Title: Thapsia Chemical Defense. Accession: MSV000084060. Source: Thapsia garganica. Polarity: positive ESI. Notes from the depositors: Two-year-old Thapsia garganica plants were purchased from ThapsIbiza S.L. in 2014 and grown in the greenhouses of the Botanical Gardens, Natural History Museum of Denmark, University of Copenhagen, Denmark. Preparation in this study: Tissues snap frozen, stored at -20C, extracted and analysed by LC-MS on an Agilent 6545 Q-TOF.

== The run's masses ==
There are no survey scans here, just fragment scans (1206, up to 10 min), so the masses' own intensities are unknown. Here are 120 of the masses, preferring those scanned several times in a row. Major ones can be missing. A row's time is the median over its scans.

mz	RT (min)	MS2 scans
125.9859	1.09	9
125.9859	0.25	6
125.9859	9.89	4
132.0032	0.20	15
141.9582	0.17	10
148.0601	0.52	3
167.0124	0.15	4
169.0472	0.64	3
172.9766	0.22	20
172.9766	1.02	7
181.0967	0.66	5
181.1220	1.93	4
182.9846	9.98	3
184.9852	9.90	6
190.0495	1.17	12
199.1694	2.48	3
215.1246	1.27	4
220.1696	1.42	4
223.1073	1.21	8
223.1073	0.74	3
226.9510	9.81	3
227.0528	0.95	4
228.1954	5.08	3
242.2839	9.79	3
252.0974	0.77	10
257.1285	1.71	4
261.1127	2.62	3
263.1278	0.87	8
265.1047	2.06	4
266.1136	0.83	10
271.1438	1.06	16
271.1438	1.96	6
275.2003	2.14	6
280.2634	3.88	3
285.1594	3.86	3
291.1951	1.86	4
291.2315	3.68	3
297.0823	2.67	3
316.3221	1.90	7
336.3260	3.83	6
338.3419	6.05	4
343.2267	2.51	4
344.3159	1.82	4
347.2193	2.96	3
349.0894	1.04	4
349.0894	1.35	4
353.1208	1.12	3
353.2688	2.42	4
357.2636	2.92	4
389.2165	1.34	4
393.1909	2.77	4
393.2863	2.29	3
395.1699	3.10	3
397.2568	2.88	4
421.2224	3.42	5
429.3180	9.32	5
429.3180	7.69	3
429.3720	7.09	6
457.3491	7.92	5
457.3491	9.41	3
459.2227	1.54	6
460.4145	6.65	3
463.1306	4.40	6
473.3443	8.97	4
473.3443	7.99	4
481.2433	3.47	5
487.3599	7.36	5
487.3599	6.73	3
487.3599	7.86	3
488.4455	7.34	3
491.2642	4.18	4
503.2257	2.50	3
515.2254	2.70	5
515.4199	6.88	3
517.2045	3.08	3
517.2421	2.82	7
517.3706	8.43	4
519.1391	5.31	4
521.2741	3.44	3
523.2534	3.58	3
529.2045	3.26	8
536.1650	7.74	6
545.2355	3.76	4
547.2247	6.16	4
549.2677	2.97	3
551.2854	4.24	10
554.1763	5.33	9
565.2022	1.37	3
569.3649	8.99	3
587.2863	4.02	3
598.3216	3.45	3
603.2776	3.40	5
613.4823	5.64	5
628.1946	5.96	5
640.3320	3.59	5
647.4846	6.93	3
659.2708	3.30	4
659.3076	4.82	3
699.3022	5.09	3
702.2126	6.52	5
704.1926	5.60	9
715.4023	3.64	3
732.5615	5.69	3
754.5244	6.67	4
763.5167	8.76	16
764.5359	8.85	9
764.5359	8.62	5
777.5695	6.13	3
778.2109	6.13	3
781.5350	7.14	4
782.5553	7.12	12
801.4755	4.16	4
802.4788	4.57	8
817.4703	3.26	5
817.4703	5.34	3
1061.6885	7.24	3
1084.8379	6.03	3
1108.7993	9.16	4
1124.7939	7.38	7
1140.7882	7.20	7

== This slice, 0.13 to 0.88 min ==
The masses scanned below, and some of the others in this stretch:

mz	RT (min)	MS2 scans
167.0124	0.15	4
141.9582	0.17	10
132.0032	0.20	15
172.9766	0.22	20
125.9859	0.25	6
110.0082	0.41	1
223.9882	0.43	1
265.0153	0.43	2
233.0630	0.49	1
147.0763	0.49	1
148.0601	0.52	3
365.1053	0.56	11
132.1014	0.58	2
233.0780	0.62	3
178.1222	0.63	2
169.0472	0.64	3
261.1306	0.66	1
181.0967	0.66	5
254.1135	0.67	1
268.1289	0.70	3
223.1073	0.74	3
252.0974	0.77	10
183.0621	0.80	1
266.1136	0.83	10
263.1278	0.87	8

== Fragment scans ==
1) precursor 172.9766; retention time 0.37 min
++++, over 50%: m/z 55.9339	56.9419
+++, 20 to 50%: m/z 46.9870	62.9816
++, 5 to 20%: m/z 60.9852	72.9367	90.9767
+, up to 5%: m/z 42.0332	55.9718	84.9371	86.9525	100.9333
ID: Reads as inorganic or metal-containing ion. Estimated probability 0.80.

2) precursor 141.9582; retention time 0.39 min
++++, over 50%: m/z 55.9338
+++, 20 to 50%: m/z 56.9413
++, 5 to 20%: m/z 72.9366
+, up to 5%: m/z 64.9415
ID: Reads as inorganic or metal-containing ion. Estimated probability 0.80.

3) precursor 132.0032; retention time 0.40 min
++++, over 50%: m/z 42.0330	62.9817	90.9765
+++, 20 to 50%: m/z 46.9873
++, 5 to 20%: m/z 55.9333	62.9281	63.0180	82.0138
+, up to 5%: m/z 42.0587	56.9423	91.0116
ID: Reads as inorganic or metal-containing ion. Estimated probability 0.80.

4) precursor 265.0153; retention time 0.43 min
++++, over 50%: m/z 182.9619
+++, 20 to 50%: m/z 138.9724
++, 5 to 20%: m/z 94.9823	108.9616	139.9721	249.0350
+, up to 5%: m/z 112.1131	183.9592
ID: Reads as inorganic or metal-containing ion. Estimated probability 0.80.

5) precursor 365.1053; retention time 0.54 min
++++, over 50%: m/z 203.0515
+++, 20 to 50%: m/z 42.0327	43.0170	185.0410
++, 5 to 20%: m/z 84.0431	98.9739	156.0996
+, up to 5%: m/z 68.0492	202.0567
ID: Ion C12H22NaO11+, likely [M+Na]+ of C12H22O11; structure open. Estimated probability 0.81. Likely class: Organooxygen compounds.
Peak assignments:
- 203.0515 C6H12NaO6+
- 185.0410 C6H10NaO5+
- 43.0170 C2H3O+

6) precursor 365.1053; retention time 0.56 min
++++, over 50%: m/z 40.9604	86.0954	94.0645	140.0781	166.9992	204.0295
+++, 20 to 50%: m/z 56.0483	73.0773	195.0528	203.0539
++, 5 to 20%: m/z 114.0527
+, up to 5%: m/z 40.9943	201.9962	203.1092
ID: Neutral losses: C6H10O5 to 203.0539. Low-mass fragments fit 94.0645 C6H8N+, 86.0954 C5H12N+, 56.0483 C3H6N+. Commonly read as 86.0954 (leucine or isoleucine immonium), though other structures fit.

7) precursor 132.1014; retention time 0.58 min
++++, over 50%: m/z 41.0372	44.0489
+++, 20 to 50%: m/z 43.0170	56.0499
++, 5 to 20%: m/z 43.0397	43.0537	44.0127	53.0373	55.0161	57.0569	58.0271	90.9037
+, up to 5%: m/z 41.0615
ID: Ion C6H14NO2+, likely [M+H]+ of C6H13NO2; structure open. Estimated probability 0.83.
Peak assignments:
- 56.0499 C3H6N+ (C3H8O2 lost)
- 53.0373 C4H5+
- 44.0489 C2H6N+ (C4H8O2 lost)
- 44.0127 CH2NO+ (C5H12O lost)
- 43.0537 C3H7+ (C3H7NO2 lost)
- 43.0170 C2H3O+ (C4H11NO lost)
Ranked candidates for C6H13NO2 [M+H]+:
- Leucine, CC(C)CC(N)C(=O)O, p=0.14
- Norleucine, CCCCC(N)C(=O)O, p=0.06
- none of these, p=0.80

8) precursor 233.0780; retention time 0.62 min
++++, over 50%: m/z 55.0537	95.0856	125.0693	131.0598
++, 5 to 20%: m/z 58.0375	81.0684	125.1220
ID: Low-mass fragments fit 131.0598 C8H7N2+, 95.0856 C7H11+, 55.0537 C4H7+. Candidate ion formulas, none certain: C9H9N6O2+ 0.09.

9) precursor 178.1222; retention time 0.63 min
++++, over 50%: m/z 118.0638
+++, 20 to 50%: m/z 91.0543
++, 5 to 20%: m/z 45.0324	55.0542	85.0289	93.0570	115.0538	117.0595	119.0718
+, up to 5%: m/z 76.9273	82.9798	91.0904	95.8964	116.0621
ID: The ion is C11H16NO+. Estimated probability 0.98.
Peak assignments:
- 119.0718 C8H9N+•
- 118.0638 C8H8N+ (C3H8O lost)
- 115.0538 C9H7+
- 91.0543 C7H7+ (C4H9NO lost)
- 55.0542 C4H7+
- 45.0324 C2H5O+

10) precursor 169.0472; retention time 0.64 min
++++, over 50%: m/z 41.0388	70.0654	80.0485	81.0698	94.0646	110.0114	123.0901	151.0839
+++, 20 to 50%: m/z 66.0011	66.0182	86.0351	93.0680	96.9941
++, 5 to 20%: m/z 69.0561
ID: Low-mass fragments fit 41.0388 C3H5+.

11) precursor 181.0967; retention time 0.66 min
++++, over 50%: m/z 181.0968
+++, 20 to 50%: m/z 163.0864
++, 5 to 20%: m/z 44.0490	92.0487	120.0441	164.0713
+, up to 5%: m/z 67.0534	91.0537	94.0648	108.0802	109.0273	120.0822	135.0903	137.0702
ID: The ion is C9H13N2O2+. Estimated probability 1.00.
Peak assignments:
- 181.0968 C9H13N2O2+ (precursor)
- 164.0713 C9H10NO2+ (NH3 lost)
- 163.0864 C9H11N2O+ (H2O lost)
- 137.0702 C7H9N2O+ (C2H4O lost)
- 135.0903 C8H11N2+ (CH2O2 lost)
- 120.0441 C7H6NO+ (C2H7NO lost)
- 109.0273 C6H5O2+ (C3H8N2 lost)
- 108.0802 C7H10N+ (C2H3NO2 lost)
- 94.0648 C6H8N+ (C3H5NO2 lost)
- 92.0487 C6H6N+ (C3H7NO2 lost)
- 91.0537 C7H7+ (C2H6N2O2 lost)
- 67.0534 C5H7+
- 44.0490 C2H6N+

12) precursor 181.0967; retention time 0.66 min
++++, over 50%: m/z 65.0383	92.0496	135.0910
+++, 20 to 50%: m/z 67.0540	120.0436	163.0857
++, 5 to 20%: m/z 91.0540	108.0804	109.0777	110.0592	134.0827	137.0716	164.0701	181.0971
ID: The ion is C9H13N2O2+. Estimated probability 1.00.
Peak assignments:
- 181.0971 C9H13N2O2+ (precursor)
- 164.0701 C9H10NO2+ (NH3 lost)
- 163.0857 C9H11N2O+ (H2O lost)
- 137.0716 C7H9N2O+ (C2H4O lost)
- 135.0910 C8H11N2+ (CH2O2 lost)
- 134.0827 C8H10N2+•
- 120.0436 C7H6NO+ (C2H7NO lost)
- 110.0592 C6H8NO+ (C3H5NO lost)
- 108.0804 C7H10N+ (C2H3NO2 lost)
- 92.0496 C6H6N+ (C3H7NO2 lost)
- 91.0540 C7H7+ (C2H6N2O2 lost)
- 67.0540 C5H7+
- 65.0383 C5H5+

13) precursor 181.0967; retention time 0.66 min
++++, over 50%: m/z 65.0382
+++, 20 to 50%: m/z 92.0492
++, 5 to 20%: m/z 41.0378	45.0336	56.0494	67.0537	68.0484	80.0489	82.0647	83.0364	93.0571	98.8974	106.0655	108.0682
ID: The ion is C9H13N2O2+. Estimated probability 1.00.
Peak assignments:
- 106.0655 C7H8N+ (C2H5NO2 lost)
- 92.0492 C6H6N+ (C3H7NO2 lost)
- 82.0647 C5H8N+ (C4H5NO2 lost)
- 80.0489 C5H6N+
- 68.0484 C4H6N+
- 67.0537 C5H7+
- 65.0382 C5H5+
- 56.0494 C3H6N+
- 45.0336 C2H5O+
- 41.0378 C3H5+

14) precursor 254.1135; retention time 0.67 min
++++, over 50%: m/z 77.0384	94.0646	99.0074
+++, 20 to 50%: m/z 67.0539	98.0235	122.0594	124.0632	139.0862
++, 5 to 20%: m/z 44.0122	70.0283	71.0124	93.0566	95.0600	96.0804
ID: Ion C11H16N3O4+, likely [M+H]+ of C11H15N3O4; structure open. Estimated probability 0.89.
Peak assignments:
- 139.0862 C7H11N2O+
- 124.0632 C6H8N2O+•
- 122.0594 C7H8NO+
- 99.0074 C4H3O3+
- 98.0235 C4H4NO2+
- 96.0804 C6H10N+
- 95.0600 C5H7N2+
- 94.0646 C6H8N+
- 93.0566 C6H7N+•
- 77.0384 C6H5+
- 71.0124 C3H3O2+
- 70.0283 C3H4NO+
- 67.0539 C5H7+
- 44.0122 CH2NO+
Ranked candidates for C11H15N3O4 [M+H]+:
- Pyricarbate, CNC(=O)OCc1cccc(COC(=O)NC)n1, p=0.47
- none of these, p=0.53

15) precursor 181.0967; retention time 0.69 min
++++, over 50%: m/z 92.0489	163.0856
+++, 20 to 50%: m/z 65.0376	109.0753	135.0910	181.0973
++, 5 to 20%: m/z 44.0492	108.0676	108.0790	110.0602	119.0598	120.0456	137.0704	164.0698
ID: The ion is C9H13N2O2+. Estimated probability 0.99.
Peak assignments:
- 181.0973 C9H13N2O2+ (precursor)
- 164.0698 C9H10NO2+ (NH3 lost)
- 163.0856 C9H11N2O+ (H2O lost)
- 137.0704 C7H9N2O+ (C2H4O lost)
- 135.0910 C8H11N2+ (CH2O2 lost)
- 119.0598 C7H7N2+ (C2H6O2 lost)
- 110.0602 C6H8NO+ (C3H5NO lost)
- 109.0753 C6H9N2+ (C3H4O2 lost)
- 108.0676 C6H8N2+•
- 92.0489 C6H6N+ (C3H7NO2 lost)
- 65.0376 C5H5+
- 44.0492 C2H6N+

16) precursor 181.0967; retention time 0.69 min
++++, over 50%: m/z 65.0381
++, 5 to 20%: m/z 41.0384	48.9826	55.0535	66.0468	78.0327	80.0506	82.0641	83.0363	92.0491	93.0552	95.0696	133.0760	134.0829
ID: The ion is C9H13N2O2+. Estimated probability 1.00.
Peak assignments:
- 133.0760 C8H9N2+ (CH4O2 lost)
- 92.0491 C6H6N+ (C3H7NO2 lost)
- 82.0641 C5H8N+ (C4H5NO2 lost)
- 78.0327 C5H4N+
- 65.0381 C5H5+
- 55.0535 C4H7+
- 41.0384 C3H5+

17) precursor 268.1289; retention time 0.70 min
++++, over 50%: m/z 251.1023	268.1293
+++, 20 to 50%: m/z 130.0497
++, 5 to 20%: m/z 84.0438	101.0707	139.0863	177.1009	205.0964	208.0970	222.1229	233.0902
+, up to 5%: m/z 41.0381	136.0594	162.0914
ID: Ion C12H18N3O4+, likely [M+H]+ of C12H17N3O4; structure open. Estimated probability 0.84. Likely class: Carboxylic acids and derivatives.
Peak assignments:
- 268.1293 C12H18N3O4+ (precursor)
- 251.1023 C12H15N2O4+ (NH3 lost)
- 233.0902 C12H13N2O3+ (H2O + NH3 lost)
- 222.1229 C11H16N3O2+ (CH2O2 lost)
- 208.0970 C11H14NO3+ (CH4N2O lost)
- 205.0964 C11H13N2O2+ (CH5NO2 lost)
- 177.1009 C10H13N2O+ (C2H5NO3 lost)
- 162.0914 C10H12NO+
- 139.0863 C7H11N2O+
- 136.0594 C4H10NO4+
- 130.0497 C5H8NO3+
- 101.0707 C4H9N2O+
- 84.0438 C4H6NO+
- 41.0381 C3H5+

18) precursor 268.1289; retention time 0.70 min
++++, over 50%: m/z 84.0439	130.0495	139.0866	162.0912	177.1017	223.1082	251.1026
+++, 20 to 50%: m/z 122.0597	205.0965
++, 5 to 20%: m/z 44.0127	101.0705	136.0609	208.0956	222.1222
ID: Ion C12H18N3O4+, likely [M+H]+ of C12H17N3O4; structure open. Estimated probability 0.95.
Peak assignments:
- 251.1026 C12H15N2O4+ (NH3 lost)
- 223.1082 C11H15N2O3+ (CH3NO lost)
- 222.1222 C11H16N3O2+ (CH2O2 lost)
- 208.0956 C11H14NO3+ (CH4N2O lost)
- 205.0965 C11H13N2O2+ (CH5NO2 lost)
- 177.1017 C10H13N2O+ (C2H5NO3 lost)
- 162.0912 C10H12NO+
- 139.0866 C7H11N2O+
- 136.0609 C4H10NO4+
- 130.0495 C5H8NO3+
- 122.0597 C7H8NO+
- 101.0705 C4H9N2O+
- 84.0439 C4H6NO+
- 44.0127 CH2NO+

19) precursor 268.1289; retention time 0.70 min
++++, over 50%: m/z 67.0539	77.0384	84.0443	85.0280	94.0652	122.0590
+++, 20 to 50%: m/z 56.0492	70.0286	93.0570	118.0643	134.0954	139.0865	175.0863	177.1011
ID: Ion C12H18N3O4+, likely [M+H]+ of C12H17N3O4; structure open. Estimated probability 0.77.
Peak assignments:
- 177.1011 C10H13N2O+ (C2H5NO3 lost)
- 175.0863 C10H11N2O+ (C2H7NO3 lost)
- 139.0865 C7H11N2O+
- 134.0954 C9H12N+
- 122.0590 C7H8NO+
- 118.0643 C8H8N+
- 94.0652 C6H8N+
- 93.0570 C6H7N+•
- 85.0280 C4H5O2+
- 84.0443 C4H6NO+
- 77.0384 C6H5+
- 70.0286 C3H4NO+
- 67.0539 C5H7+
- 56.0492 C3H6N+
Ranked candidates for C12H17N3O4 [M+H]+:
- Agaritine, NC(CCC(=O)NNc1ccc(CO)cc1)C(=O)O, p=0.15
- Cc1cc(NC(=O)CCC(N)C(=O)O)cc(N)c1O (in silico), p=0.03
- none of these, p=0.82

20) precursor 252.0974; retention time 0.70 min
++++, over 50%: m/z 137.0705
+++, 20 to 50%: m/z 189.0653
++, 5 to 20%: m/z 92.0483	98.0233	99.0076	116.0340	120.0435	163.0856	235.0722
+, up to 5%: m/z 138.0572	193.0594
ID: Ion C11H14N3O4+, likely [M+H]+ of C11H13N3O4; structure open. Estimated probability 0.95. Likely class: Carboxylic acids and derivatives.
Peak assignments:
- 235.0722 C11H11N2O4+ (NH3 lost)
- 189.0653 C10H9N2O2+ (CH5NO2 lost)
- 163.0856 C9H11N2O+ (C2H3NO3 lost)
- 137.0705 C7H9N2O+
- 120.0435 C7H6NO+
- 116.0340 C4H6NO3+
- 99.0076 C4H3O3+
- 98.0233 C4H4NO2+
- 92.0483 C6H6N+

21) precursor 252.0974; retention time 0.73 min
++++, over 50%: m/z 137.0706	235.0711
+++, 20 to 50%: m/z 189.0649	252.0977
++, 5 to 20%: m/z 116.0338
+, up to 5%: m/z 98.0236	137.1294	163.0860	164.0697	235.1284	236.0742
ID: Ion C11H14N3O4+, likely [M+H]+ of C11H13N3O4; structure open. Estimated probability 0.86. Likely class: Carboxylic acids and derivatives.
Peak assignments:
- 252.0977 C11H14N3O4+ (precursor)
- 235.0711 C11H11N2O4+ (NH3 lost)
- 189.0649 C10H9N2O2+ (CH5NO2 lost)
- 163.0860 C9H11N2O+ (C2H3NO3 lost)
- 137.0706 C7H9N2O+
- 116.0338 C4H6NO3+

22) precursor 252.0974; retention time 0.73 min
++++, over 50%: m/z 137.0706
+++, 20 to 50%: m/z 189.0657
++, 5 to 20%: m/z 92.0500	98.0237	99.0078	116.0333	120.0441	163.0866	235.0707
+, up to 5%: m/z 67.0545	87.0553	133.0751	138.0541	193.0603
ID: Ion C11H14N3O4+, likely [M+H]+ of C11H13N3O4; structure open. Estimated probability 0.94.
Peak assignments:
- 235.0707 C11H11N2O4+ (NH3 lost)
- 189.0657 C10H9N2O2+ (CH5NO2 lost)
- 163.0866 C9H11N2O+ (C2H3NO3 lost)
- 138.0541 C7H8NO2+
- 137.0706 C7H9N2O+
- 120.0441 C7H6NO+
- 116.0333 C4H6NO3+
- 99.0078 C4H3O3+
- 98.0237 C4H4NO2+
- 92.0500 C6H6N+
- 87.0553 C3H7N2O+

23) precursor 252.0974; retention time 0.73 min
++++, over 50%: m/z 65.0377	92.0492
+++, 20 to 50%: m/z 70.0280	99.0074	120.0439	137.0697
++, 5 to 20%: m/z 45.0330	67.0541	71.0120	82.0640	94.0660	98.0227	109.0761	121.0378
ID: Ion C11H14N3O4+, likely [M+H]+ of C11H13N3O4; structure open. Estimated probability 0.83.
Peak assignments:
- 137.0697 C7H9N2O+
- 120.0439 C7H6NO+
- 109.0761 C6H9N2+
- 99.0074 C4H3O3+
- 98.0227 C4H4NO2+
- 94.0660 C6H8N+
- 92.0492 C6H6N+
- 82.0640 C5H8N+
- 71.0120 C3H3O2+
- 70.0280 C3H4NO+
- 67.0541 C5H7+
- 65.0377 C5H5+
- 45.0330 C2H5O+

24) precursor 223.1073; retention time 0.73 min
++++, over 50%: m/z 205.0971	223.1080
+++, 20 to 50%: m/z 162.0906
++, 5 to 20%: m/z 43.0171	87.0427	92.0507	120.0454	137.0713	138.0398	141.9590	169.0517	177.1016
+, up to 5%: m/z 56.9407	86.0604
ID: The ion is C11H15N2O3+. Estimated probability 0.96.
Peak assignments:
- 223.1080 C11H15N2O3+ (precursor)
- 205.0971 C11H13N2O2+ (H2O lost)
- 177.1016 C10H13N2O+ (CH2O2 lost)
- 162.0906 C10H12NO+ (CH3NO2 lost)
- 137.0713 C7H9N2O+ (C4H6O2 lost)
- 87.0427 C4H7O2+
- 86.0604 C4H8NO+
- 43.0171 C2H3O+

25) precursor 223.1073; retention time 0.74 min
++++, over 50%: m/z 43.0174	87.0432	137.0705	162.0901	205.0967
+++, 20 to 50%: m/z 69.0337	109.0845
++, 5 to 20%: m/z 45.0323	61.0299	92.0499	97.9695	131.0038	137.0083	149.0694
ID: The ion is C11H15N2O3+. Estimated probability 0.96.
Peak assignments:
- 205.0967 C11H13N2O2+ (H2O lost)
- 162.0901 C10H12NO+ (CH3NO2 lost)
- 149.0694 C8H9N2O+ (C3H6O2 lost)
- 137.0705 C7H9N2O+ (C4H6O2 lost)
- 92.0499 C6H6N+
- 87.0432 C4H7O2+
- 69.0337 C4H5O+
- 45.0323 C2H5O+
- 43.0174 C2H3O+

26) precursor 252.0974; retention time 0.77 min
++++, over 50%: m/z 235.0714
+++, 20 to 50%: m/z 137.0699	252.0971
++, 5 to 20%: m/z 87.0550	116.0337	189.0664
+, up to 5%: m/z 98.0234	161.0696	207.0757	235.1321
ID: Ion C11H14N3O4+, likely [M+H]+ of C11H13N3O4; structure open. Estimated probability 0.85. Likely class: Carboxylic acids and derivatives.
Peak assignments:
- 252.0971 C11H14N3O4+ (precursor)
- 235.0714 C11H11N2O4+ (NH3 lost)
- 207.0757 C10H11N2O3+ (CH3NO lost)
- 189.0664 C10H9N2O2+ (CH5NO2 lost)
- 137.0699 C7H9N2O+
- 116.0337 C4H6NO3+
- 87.0550 C3H7N2O+

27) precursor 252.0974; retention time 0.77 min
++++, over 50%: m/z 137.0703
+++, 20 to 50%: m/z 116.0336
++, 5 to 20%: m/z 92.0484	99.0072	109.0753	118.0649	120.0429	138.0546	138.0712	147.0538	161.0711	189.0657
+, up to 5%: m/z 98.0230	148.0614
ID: Ion C11H14N3O4+, likely [M+H]+ of C11H13N3O4; structure open. Estimated probability 0.94. Likely class: Carboxylic acids and derivatives.
Peak assignments:
- 189.0657 C10H9N2O2+ (CH5NO2 lost)
- 161.0711 C9H9N2O+ (C2H5NO3 lost)
- 147.0538 C8H7N2O+
- 138.0546 C7H8NO2+
- 137.0703 C7H9N2O+
- 120.0429 C7H6NO+
- 118.0649 C8H8N+
- 116.0336 C4H6NO3+
- 109.0753 C6H9N2+
- 99.0072 C4H3O3+
- 98.0230 C4H4NO2+
- 92.0484 C6H6N+

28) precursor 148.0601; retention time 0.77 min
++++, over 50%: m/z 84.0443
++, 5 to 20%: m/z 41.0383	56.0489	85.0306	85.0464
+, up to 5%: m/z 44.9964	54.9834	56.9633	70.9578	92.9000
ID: Best structure, with high confidence: glutamic acid, NC(CCC(=O)O)C(=O)O (C5H9NO4, [M+H]+). Estimated probability 0.91. Likely class: Carboxylic acids and derivatives.
Peak assignments:
- 84.0443 C4H6NO+ (CH2O2 + H2O lost)
- 56.0489 C3H6N+ (C2H4O4 lost)
- 44.9964 CHO2+
- 41.0383 C3H5+
Ranked candidates for C5H9NO4 [M+H]+:
- glutamic acid, NC(CCC(=O)O)C(=O)O, p=0.91
- none of these, p=0.09

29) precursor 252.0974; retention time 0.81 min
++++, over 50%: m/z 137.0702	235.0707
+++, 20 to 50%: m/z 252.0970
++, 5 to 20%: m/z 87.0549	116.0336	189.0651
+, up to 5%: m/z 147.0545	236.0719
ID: Ion C11H14N3O4+, likely [M+H]+ of C11H13N3O4; structure open. Estimated probability 0.86. Likely class: Carboxylic acids and derivatives.
Peak assignments:
- 252.0970 C11H14N3O4+ (precursor)
- 235.0707 C11H11N2O4+ (NH3 lost)
- 189.0651 C10H9N2O2+ (CH5NO2 lost)
- 147.0545 C8H7N2O+
- 137.0702 C7H9N2O+
- 116.0336 C4H6NO3+
- 87.0549 C3H7N2O+

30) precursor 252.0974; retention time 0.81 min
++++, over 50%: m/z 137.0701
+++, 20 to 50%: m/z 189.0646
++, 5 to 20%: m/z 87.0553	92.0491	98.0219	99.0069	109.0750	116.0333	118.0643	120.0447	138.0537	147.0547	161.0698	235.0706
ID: Ion C11H14N3O4+, likely [M+H]+ of C11H13N3O4; structure open. Estimated probability 0.94. Likely class: Carboxylic acids and derivatives.
Peak assignments:
- 235.0706 C11H11N2O4+ (NH3 lost)
- 189.0646 C10H9N2O2+ (CH5NO2 lost)
- 161.0698 C9H9N2O+ (C2H5NO3 lost)
- 147.0547 C8H7N2O+
- 138.0537 C7H8NO2+
- 137.0701 C7H9N2O+
- 120.0447 C7H6NO+
- 118.0643 C8H8N+
- 116.0333 C4H6NO3+
- 109.0750 C6H9N2+
- 99.0069 C4H3O3+
- 92.0491 C6H6N+
- 87.0553 C3H7N2O+

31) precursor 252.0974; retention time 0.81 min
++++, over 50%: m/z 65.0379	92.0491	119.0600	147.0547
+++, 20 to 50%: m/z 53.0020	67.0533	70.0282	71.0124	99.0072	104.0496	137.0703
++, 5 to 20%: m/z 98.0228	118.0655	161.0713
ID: Ion C11H14N3O4+, likely [M+H]+ of C11H13N3O4; structure open. Estimated probability 0.87.
Peak assignments:
- 161.0713 C9H9N2O+ (C2H5NO3 lost)
- 147.0547 C8H7N2O+
- 137.0703 C7H9N2O+
- 119.0600 C7H7N2+
- 118.0655 C8H8N+
- 104.0496 C7H6N+
- 99.0072 C4H3O3+
- 98.0228 C4H4NO2+
- 92.0491 C6H6N+
- 71.0124 C3H3O2+
- 70.0282 C3H4NO+
- 67.0533 C5H7+
- 65.0379 C5H5+
- 53.0020 C3HO+

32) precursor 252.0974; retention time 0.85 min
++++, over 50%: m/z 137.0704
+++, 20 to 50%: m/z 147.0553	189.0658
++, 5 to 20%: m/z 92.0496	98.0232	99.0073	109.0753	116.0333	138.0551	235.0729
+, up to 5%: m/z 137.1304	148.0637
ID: Ion C11H14N3O4+, likely [M+H]+ of C11H13N3O4; structure open. Estimated probability 0.94. Likely class: Carboxylic acids and derivatives.
Peak assignments:
- 189.0658 C10H9N2O2+ (CH5NO2 lost)
- 147.0553 C8H7N2O+
- 138.0551 C7H8NO2+
- 137.0704 C7H9N2O+
- 116.0333 C4H6NO3+
- 109.0753 C6H9N2+
- 99.0073 C4H3O3+
- 98.0232 C4H4NO2+
- 92.0496 C6H6N+

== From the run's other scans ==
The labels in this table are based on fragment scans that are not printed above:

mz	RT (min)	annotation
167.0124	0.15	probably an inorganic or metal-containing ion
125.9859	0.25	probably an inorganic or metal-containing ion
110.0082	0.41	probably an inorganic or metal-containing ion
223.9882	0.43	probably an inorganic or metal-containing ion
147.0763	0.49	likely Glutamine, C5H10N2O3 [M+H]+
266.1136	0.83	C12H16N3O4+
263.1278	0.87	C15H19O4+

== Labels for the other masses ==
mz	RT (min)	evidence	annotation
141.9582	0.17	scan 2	probably an inorganic or metal-containing ion
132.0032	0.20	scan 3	probably an inorganic or metal-containing ion
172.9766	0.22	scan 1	probably an inorganic or metal-containing ion
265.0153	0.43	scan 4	probably an inorganic or metal-containing ion
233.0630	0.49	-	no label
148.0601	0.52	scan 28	glutamic acid, C5H9NO4 [M+H]+
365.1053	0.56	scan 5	probably C12H22O11 [M+Na]+
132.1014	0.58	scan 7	probably C6H13NO2 [M+H]+
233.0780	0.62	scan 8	no label
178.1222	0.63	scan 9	C11H16NO+
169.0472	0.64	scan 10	no label
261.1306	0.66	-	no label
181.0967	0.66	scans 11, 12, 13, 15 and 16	C9H13N2O2+
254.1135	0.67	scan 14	probably C11H15N3O4 [M+H]+
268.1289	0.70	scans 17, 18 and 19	probably C12H17N3O4 [M+H]+
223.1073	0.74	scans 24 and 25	C11H15N2O3+
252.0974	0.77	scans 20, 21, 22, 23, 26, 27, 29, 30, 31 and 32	probably C11H13N3O4 [M+H]+
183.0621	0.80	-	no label